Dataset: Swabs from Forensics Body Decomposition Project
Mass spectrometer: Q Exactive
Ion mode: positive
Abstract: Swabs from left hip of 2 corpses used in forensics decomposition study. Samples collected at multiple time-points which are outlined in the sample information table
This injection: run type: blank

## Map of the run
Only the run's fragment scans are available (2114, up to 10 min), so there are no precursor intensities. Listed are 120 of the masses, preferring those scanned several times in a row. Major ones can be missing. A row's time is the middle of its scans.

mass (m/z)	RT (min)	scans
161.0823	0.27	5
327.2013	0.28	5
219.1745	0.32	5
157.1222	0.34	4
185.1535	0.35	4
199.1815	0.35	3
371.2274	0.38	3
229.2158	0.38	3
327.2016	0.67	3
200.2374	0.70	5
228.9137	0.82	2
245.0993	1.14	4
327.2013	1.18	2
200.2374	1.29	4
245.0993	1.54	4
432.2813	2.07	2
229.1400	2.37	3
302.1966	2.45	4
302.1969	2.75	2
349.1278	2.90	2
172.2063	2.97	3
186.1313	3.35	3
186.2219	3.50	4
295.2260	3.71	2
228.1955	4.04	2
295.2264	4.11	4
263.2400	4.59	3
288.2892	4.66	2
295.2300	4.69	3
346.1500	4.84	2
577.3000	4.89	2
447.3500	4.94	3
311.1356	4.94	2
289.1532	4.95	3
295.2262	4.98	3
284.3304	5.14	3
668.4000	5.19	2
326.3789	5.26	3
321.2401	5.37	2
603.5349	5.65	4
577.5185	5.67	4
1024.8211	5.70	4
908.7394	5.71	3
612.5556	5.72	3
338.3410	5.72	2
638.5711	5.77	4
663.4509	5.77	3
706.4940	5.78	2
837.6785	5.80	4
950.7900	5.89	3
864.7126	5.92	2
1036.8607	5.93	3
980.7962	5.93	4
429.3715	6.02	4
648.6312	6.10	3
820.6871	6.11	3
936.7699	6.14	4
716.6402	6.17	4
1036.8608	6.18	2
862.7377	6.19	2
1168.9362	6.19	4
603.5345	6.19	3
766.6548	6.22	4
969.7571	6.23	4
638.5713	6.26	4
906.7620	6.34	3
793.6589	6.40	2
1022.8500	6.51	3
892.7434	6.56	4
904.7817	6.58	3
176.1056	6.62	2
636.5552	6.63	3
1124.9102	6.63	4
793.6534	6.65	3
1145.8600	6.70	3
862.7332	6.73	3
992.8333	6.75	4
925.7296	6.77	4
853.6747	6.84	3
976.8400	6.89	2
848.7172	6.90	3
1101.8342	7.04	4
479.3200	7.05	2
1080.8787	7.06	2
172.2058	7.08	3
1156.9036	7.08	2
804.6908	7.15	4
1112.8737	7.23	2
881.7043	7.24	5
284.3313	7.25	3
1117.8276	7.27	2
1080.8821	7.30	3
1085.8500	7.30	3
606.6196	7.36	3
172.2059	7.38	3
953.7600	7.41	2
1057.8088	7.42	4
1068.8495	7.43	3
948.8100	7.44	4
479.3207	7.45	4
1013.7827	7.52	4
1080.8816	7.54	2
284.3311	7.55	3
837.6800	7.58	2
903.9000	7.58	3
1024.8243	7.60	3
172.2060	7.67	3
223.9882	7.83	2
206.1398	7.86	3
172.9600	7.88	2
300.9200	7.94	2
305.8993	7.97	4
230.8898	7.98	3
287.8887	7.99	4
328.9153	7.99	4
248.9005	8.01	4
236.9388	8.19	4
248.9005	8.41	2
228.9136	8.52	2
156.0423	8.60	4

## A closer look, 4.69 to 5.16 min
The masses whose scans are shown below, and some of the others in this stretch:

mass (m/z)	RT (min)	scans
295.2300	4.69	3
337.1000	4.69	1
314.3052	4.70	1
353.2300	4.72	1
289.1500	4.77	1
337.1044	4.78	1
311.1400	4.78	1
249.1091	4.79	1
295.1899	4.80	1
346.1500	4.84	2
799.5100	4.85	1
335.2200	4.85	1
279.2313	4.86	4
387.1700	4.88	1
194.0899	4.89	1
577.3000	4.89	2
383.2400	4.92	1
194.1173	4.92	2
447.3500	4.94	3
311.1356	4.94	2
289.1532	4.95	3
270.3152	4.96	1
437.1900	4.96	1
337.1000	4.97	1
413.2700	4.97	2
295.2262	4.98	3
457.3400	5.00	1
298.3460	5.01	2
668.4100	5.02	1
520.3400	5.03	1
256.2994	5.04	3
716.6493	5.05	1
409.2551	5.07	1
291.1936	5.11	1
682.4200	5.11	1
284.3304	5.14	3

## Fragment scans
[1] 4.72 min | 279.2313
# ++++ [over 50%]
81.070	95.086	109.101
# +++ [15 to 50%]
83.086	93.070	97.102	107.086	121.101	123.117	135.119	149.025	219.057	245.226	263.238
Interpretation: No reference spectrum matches. Formula candidates: C18H31O2+ 0.54. If C18H31O2+: fragments: 123.117 C9H15+, 121.101 C9H13+, 109.101 C8H13+, 107.086 C8H11+, 97.102 C7H13+, 95.086 C7H11+, 93.070 C7H9+, 83.086 C6H11+, 81.070 C6H9+.

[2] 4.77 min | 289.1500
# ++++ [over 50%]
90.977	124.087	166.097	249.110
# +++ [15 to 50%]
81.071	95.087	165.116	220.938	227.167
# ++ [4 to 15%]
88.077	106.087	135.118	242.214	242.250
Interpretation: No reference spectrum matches. No confident formula. By mass alone: 106.087 C4H12NO2+, 95.087 C7H11+, 88.077 C4H10NO+, 81.071 C6H9+.

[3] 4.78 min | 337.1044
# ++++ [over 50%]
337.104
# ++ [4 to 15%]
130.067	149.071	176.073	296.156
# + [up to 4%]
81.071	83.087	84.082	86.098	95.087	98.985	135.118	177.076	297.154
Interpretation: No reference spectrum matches. No confident formula. By mass alone: 135.118 C10H15+, 95.087 C7H11+, 86.098 C5H12N+, 84.082 C5H10N+, 83.087 C6H11+, 81.071 C6H9+. Often a marker: 86.098 (leucine or isoleucine immonium), 84.082 (lysine or pipecolate immonium); isomers are possible.

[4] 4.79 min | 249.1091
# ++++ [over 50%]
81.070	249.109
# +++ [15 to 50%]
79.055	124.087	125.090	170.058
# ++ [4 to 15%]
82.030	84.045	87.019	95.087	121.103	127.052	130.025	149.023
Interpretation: C12H18NaO4+; most likely C12H18O4 as [M+Na]+. No structure assigned. This ion alone may not settle the call. Confidence 0.76.
Peaks:
m/z 79.055 C6H7+
m/z 81.070 C6H9+
m/z 95.087 C7H11+
m/z 249.109 precursor

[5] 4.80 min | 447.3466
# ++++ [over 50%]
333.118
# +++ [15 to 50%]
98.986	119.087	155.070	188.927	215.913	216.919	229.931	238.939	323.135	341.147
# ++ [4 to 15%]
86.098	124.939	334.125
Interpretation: Best ion formula, uncertain: C28H47O4+. Much of the strong signal is not assigned to this ion.

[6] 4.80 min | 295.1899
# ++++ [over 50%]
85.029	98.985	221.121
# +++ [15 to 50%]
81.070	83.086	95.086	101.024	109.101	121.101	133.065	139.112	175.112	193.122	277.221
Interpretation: The ion is C17H27O4+. Confidence 0.99.
Peaks:
m/z 81.070 C6H9+
m/z 83.086 C6H11+
m/z 85.029 C4H5O2+
m/z 95.086 C7H11+
m/z 101.024 C4H5O3+
m/z 109.101 C8H13+
m/z 121.101 C9H13+
m/z 133.065 C9H9O+
m/z 139.112 C9H15O+
m/z 175.112 C12H15O+
m/z 193.122 C12H17O2+

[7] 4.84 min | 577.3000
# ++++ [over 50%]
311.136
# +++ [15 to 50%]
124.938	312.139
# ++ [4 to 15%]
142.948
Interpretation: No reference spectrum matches. Formula candidates: C32H49O5S2+ 0.14.

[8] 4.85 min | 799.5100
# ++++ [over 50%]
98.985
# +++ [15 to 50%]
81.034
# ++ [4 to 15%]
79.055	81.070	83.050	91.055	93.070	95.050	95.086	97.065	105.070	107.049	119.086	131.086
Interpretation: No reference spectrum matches. No confident formula. By mass alone: 131.086 C10H11+, 105.070 C8H9+, 93.070 C7H9+, 91.055 C7H7+, 81.070 C6H9+, 79.055 C6H7+.

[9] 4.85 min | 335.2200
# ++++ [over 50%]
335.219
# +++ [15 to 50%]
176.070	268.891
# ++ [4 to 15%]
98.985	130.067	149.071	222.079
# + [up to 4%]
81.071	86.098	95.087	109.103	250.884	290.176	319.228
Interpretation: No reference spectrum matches. No confident formula. By mass alone: 130.067 C9H8N+, 109.103 C8H13+, 95.087 C7H11+, 86.098 C5H12N+, 81.071 C6H9+. Often a marker: 130.067 (indole methylene); isomers are possible.

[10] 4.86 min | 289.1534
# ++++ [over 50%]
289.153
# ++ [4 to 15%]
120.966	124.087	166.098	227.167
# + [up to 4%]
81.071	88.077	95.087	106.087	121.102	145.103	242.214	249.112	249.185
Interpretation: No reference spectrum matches. No confident formula. By mass alone: 145.103 C11H13+, 121.102 C9H13+, 106.087 C4H12NO2+, 95.087 C7H11+, 88.077 C4H10NO+, 81.071 C6H9+.

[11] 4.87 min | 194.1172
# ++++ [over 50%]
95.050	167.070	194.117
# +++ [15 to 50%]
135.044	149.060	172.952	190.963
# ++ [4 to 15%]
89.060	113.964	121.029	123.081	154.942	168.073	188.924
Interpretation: The ion is C11H16NO2+.

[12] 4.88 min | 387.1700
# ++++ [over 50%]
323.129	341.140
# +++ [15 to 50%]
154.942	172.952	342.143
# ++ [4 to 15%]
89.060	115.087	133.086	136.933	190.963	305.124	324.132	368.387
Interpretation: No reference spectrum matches. No confident formula. By mass alone: 115.087 C5H11N2O+, 89.060 C4H9O2+.

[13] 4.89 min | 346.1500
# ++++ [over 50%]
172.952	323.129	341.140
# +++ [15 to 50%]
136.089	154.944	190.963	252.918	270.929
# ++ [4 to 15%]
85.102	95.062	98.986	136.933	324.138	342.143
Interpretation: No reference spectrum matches. No confident formula. By mass alone: 95.062 C5H7N2+, 85.102 C6H13+.

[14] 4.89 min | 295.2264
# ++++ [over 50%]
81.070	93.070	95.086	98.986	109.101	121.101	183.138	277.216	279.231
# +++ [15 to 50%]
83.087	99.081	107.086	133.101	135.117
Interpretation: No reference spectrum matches. No confident formula. Precursor loses H2O to 277.216. By mass alone: 133.101 C10H13+, 121.101 C9H13+, 109.101 C8H13+, 107.086 C8H11+, 95.086 C7H11+, 93.070 C7H9+, 83.087 C6H11+, 81.070 C6H9+.

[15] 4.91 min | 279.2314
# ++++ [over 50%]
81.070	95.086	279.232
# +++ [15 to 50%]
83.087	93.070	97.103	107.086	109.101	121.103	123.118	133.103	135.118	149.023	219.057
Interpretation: Probably FA 18:3, C18H30O2, as [M+H]+. Confidence 0.80.
Peaks:
m/z 81.070 C6H9+
m/z 83.087 C6H11+
m/z 93.070 C7H9+
m/z 95.086 C7H11+
m/z 97.103 C7H13+
m/z 107.086 C8H11+
m/z 109.101 C8H13+
m/z 121.103 C9H13+
m/z 123.118 C9H15+
m/z 135.118 C10H15+
m/z 279.232 precursor

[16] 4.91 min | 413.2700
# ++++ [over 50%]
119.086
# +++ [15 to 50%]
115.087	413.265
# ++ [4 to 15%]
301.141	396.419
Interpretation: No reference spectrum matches. No confident formula. By mass alone: 119.086 C9H11+, 115.087 C5H11N2O+.

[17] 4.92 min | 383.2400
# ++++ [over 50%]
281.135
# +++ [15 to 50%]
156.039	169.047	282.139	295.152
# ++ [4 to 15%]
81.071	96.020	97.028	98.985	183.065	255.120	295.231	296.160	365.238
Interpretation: Best ion formula, uncertain: C19H36NaO6+. This ion alone may not settle the call. Confidence 0.66.
Peaks:
m/z 81.071 C6H9+
m/z 169.047 C6H10NaO4+
m/z 183.065 C9H11O4+
m/z 255.120 C11H20NaO5+
m/z 281.135 C13H22NaO5+
m/z 295.152 C14H24NaO5+ (C5H12O lost)

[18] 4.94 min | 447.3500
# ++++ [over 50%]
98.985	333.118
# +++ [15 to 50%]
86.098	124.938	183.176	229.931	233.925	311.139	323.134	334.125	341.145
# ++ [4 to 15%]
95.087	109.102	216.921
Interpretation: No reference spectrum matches. No confident formula. By mass alone: 109.102 C8H13+, 95.087 C7H11+, 86.098 C5H12N+. Often a marker: 86.098 (leucine or isoleucine immonium); isomers are possible.

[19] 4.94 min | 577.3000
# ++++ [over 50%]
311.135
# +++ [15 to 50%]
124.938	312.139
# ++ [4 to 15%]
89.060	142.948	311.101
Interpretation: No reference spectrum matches. Formula candidates: C32H49O5S2+ 0.17. By mass alone: 89.060 C4H9O2+.

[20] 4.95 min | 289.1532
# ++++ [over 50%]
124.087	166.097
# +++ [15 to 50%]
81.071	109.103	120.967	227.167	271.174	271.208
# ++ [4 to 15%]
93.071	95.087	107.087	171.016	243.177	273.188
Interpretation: Best ion formula, uncertain: C16H21N2O3+. This spectrum alone may not be enough to confirm it.

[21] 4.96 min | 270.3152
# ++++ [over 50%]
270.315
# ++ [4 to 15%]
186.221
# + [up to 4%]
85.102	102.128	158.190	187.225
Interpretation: The ion is C18H40N+. Confidence 1.00.
Peaks:
m/z 85.102 C6H13+
m/z 102.128 C6H16N+
m/z 158.190 C10H24N+
m/z 186.221 C12H28N+ (C6H12 lost)
m/z 270.315 precursor

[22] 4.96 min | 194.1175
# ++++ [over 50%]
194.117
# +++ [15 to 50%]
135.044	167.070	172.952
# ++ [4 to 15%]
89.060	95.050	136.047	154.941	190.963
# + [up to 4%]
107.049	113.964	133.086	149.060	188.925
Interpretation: Best ion formula, uncertain: C11H16NO2+. Confidence 0.87.
Peaks:
m/z 95.050 C6H7O+ (C5H9NO lost)
m/z 107.049 C7H7O+ (C4H9NO lost)
m/z 135.044 C8H7O2+ (C3H9N lost)
m/z 149.060 C9H9O2+ (C2H7N lost)
m/z 194.117 precursor

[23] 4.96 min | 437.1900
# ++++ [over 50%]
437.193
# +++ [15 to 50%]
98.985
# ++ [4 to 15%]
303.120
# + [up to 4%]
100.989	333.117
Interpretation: Best ion formula, uncertain: C24H30NaO6+. A better scan would help confirm this. Confidence 0.60.
Peaks:
m/z 303.120 C15H20NaO5+
m/z 437.193 precursor
Chance of each structure for C24H30O6 [M+Na]+:
Dimethyldibenzylidene sorbitol, Cc1ccc(C2OC3COC(c4ccc(C)c(C)c4)OC3C(C(O)CO)O2)cc1C 0.13
CCc1ccc(C2OC3COC(c4ccc(CC)cc4)OC3C(C(O)CO)O2)cc1 0.03
Cc1ccc(C2OC3COC(c4ccc(C)cc4C)OC3C(C(O)CO)O2)c(C)c1 0.03
none of these 0.81

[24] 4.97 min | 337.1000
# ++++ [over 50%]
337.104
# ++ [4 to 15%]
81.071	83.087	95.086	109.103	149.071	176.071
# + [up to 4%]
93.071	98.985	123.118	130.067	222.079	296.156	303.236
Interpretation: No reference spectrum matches. Formula candidates: C19H17N2O2S+ 0.16. By mass alone: 130.067 C9H8N+, 123.118 C9H15+, 109.103 C8H13+, 95.086 C7H11+, 93.071 C7H9+, 83.087 C6H11+, 81.071 C6H9+. Often a marker: 130.067 (indole methylene); isomers are possible.

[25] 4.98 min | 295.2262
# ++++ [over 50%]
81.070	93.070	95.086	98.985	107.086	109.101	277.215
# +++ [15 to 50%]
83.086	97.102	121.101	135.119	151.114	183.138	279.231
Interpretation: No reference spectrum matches. No confident formula. Precursor loses H2O to 277.215. By mass alone: 135.119 C10H15+, 121.101 C9H13+, 109.101 C8H13+, 107.086 C8H11+, 97.102 C7H13+, 95.086 C7H11+, 93.070 C7H9+, 83.086 C6H11+, 81.070 C6H9+.

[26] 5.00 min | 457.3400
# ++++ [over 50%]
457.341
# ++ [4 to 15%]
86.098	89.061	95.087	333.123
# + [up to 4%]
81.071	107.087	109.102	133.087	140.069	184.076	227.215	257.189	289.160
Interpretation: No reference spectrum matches. No confident formula. By mass alone: 133.087 C6H13O3+, 109.102 C8H13+, 107.087 C8H11+, 95.087 C7H11+, 89.061 C4H9O2+, 86.098 C5H12N+, 81.071 C6H9+. Often a marker: 133.087 (polyethylene glycol unit), 89.061 (polyethylene glycol unit); isomers are possible.

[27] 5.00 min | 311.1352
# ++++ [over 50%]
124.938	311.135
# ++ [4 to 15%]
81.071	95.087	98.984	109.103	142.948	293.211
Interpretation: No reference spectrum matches. No confident formula. By mass alone: 95.087 C7H11+, 81.071 C6H9+.

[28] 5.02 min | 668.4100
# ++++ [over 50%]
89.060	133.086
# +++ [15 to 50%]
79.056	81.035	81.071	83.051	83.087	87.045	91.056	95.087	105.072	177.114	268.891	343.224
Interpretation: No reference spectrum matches. No confident formula. By mass alone: 95.087 C7H11+, 91.056 C7H7+, 89.060 C4H9O2+, 87.045 C4H7O2+, 83.087 C6H11+, 83.051 C5H7O+, 81.071 C6H9+, 81.035 C5H5O+, 79.056 C6H7+. Often a marker: 91.056 (benzyl or tropylium), 89.060 (polyethylene glycol unit); isomers are possible.

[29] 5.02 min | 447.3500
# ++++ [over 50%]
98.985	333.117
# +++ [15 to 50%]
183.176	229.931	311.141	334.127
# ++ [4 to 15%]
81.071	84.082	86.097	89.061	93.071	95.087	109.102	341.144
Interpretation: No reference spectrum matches. No confident formula. By mass alone: 109.102 C8H13+, 95.087 C7H11+, 93.071 C7H9+, 89.061 C4H9O2+, 86.097 C5H12N+, 84.082 C5H10N+, 81.071 C6H9+.

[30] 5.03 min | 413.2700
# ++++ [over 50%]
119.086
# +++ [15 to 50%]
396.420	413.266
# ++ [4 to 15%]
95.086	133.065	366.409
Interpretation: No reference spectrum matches. Formula candidates: C26H37O4+ 0.34; C23H41O4S+ 0.08. By mass alone: 119.086 C9H11+.

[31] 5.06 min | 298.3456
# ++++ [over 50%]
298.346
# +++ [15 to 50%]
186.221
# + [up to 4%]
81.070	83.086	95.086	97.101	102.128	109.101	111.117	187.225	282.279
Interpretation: The ion is C20H44N+. Confidence 0.97. Likely class: Organonitrogen compounds.
Peaks:
m/z 83.086 C6H11+
m/z 97.101 C7H13+
m/z 102.128 C6H16N+
m/z 111.117 C8H15+
m/z 186.221 C12H28N+
m/z 298.346 precursor

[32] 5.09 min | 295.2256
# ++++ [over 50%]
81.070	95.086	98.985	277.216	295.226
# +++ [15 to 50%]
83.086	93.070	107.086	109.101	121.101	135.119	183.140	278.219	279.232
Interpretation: The ion is C18H31O3+. Confidence 1.00.
Peaks:
m/z 81.070 C6H9+
m/z 83.086 C6H11+
m/z 93.070 C7H9+
m/z 95.086 C7H11+
m/z 107.086 C8H11+
m/z 109.101 C8H13+
m/z 121.101 C9H13+
m/z 135.119 C10H15+
m/z 277.216 C18H29O2+ (H2O lost)
m/z 295.226 precursor

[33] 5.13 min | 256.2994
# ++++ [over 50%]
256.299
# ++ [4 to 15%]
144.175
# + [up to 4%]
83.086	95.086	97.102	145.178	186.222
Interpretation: The ion is C17H38N+. Confidence 1.00.
Peaks:
m/z 83.086 C6H11+
m/z 97.102 C7H13+
m/z 144.175 C9H22N+
m/z 186.222 C12H28N+ (C5H10 lost)
m/z 256.299 precursor

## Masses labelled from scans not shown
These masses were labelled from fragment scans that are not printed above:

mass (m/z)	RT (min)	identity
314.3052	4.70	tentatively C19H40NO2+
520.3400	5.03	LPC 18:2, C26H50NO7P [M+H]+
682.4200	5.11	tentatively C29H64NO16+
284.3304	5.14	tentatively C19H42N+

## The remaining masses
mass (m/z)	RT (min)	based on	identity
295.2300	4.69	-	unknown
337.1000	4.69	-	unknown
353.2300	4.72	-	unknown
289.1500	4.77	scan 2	unknown
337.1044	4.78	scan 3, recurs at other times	unknown (perhaps background, or a peak's tail)
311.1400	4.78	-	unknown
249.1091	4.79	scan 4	probably C12H18O4 [M+Na]+
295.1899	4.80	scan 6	C17H27O4+
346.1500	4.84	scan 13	unknown
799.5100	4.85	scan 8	unknown
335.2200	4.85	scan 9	unknown
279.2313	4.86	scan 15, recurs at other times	likely FA 18:3, C18H30O2 [M+H]+ (perhaps background, or a peak's tail)
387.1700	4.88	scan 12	unknown
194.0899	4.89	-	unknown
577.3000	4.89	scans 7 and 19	unknown
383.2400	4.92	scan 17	tentatively C19H36NaO6+
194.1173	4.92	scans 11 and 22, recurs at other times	probably C11H16NO2+ (perhaps background, or a peak's tail)
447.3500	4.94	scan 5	tentatively C28H47O4+ (the spectrum may be mixed)
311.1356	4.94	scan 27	unknown
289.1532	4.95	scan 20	tentatively C16H21N2O3+
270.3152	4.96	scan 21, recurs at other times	C18H40N+ (perhaps background, or a peak's tail)
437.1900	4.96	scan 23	tentatively C24H30NaO6+
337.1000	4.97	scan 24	unknown
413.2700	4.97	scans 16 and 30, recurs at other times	unknown (perhaps background, or a peak's tail)
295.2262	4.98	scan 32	C18H31O3+
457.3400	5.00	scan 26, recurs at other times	unknown (perhaps background, or a peak's tail)
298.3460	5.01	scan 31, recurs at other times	C20H44N+ (perhaps background, or a peak's tail)
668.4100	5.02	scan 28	unknown
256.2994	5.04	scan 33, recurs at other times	C17H38N+ (perhaps background, or a peak's tail)
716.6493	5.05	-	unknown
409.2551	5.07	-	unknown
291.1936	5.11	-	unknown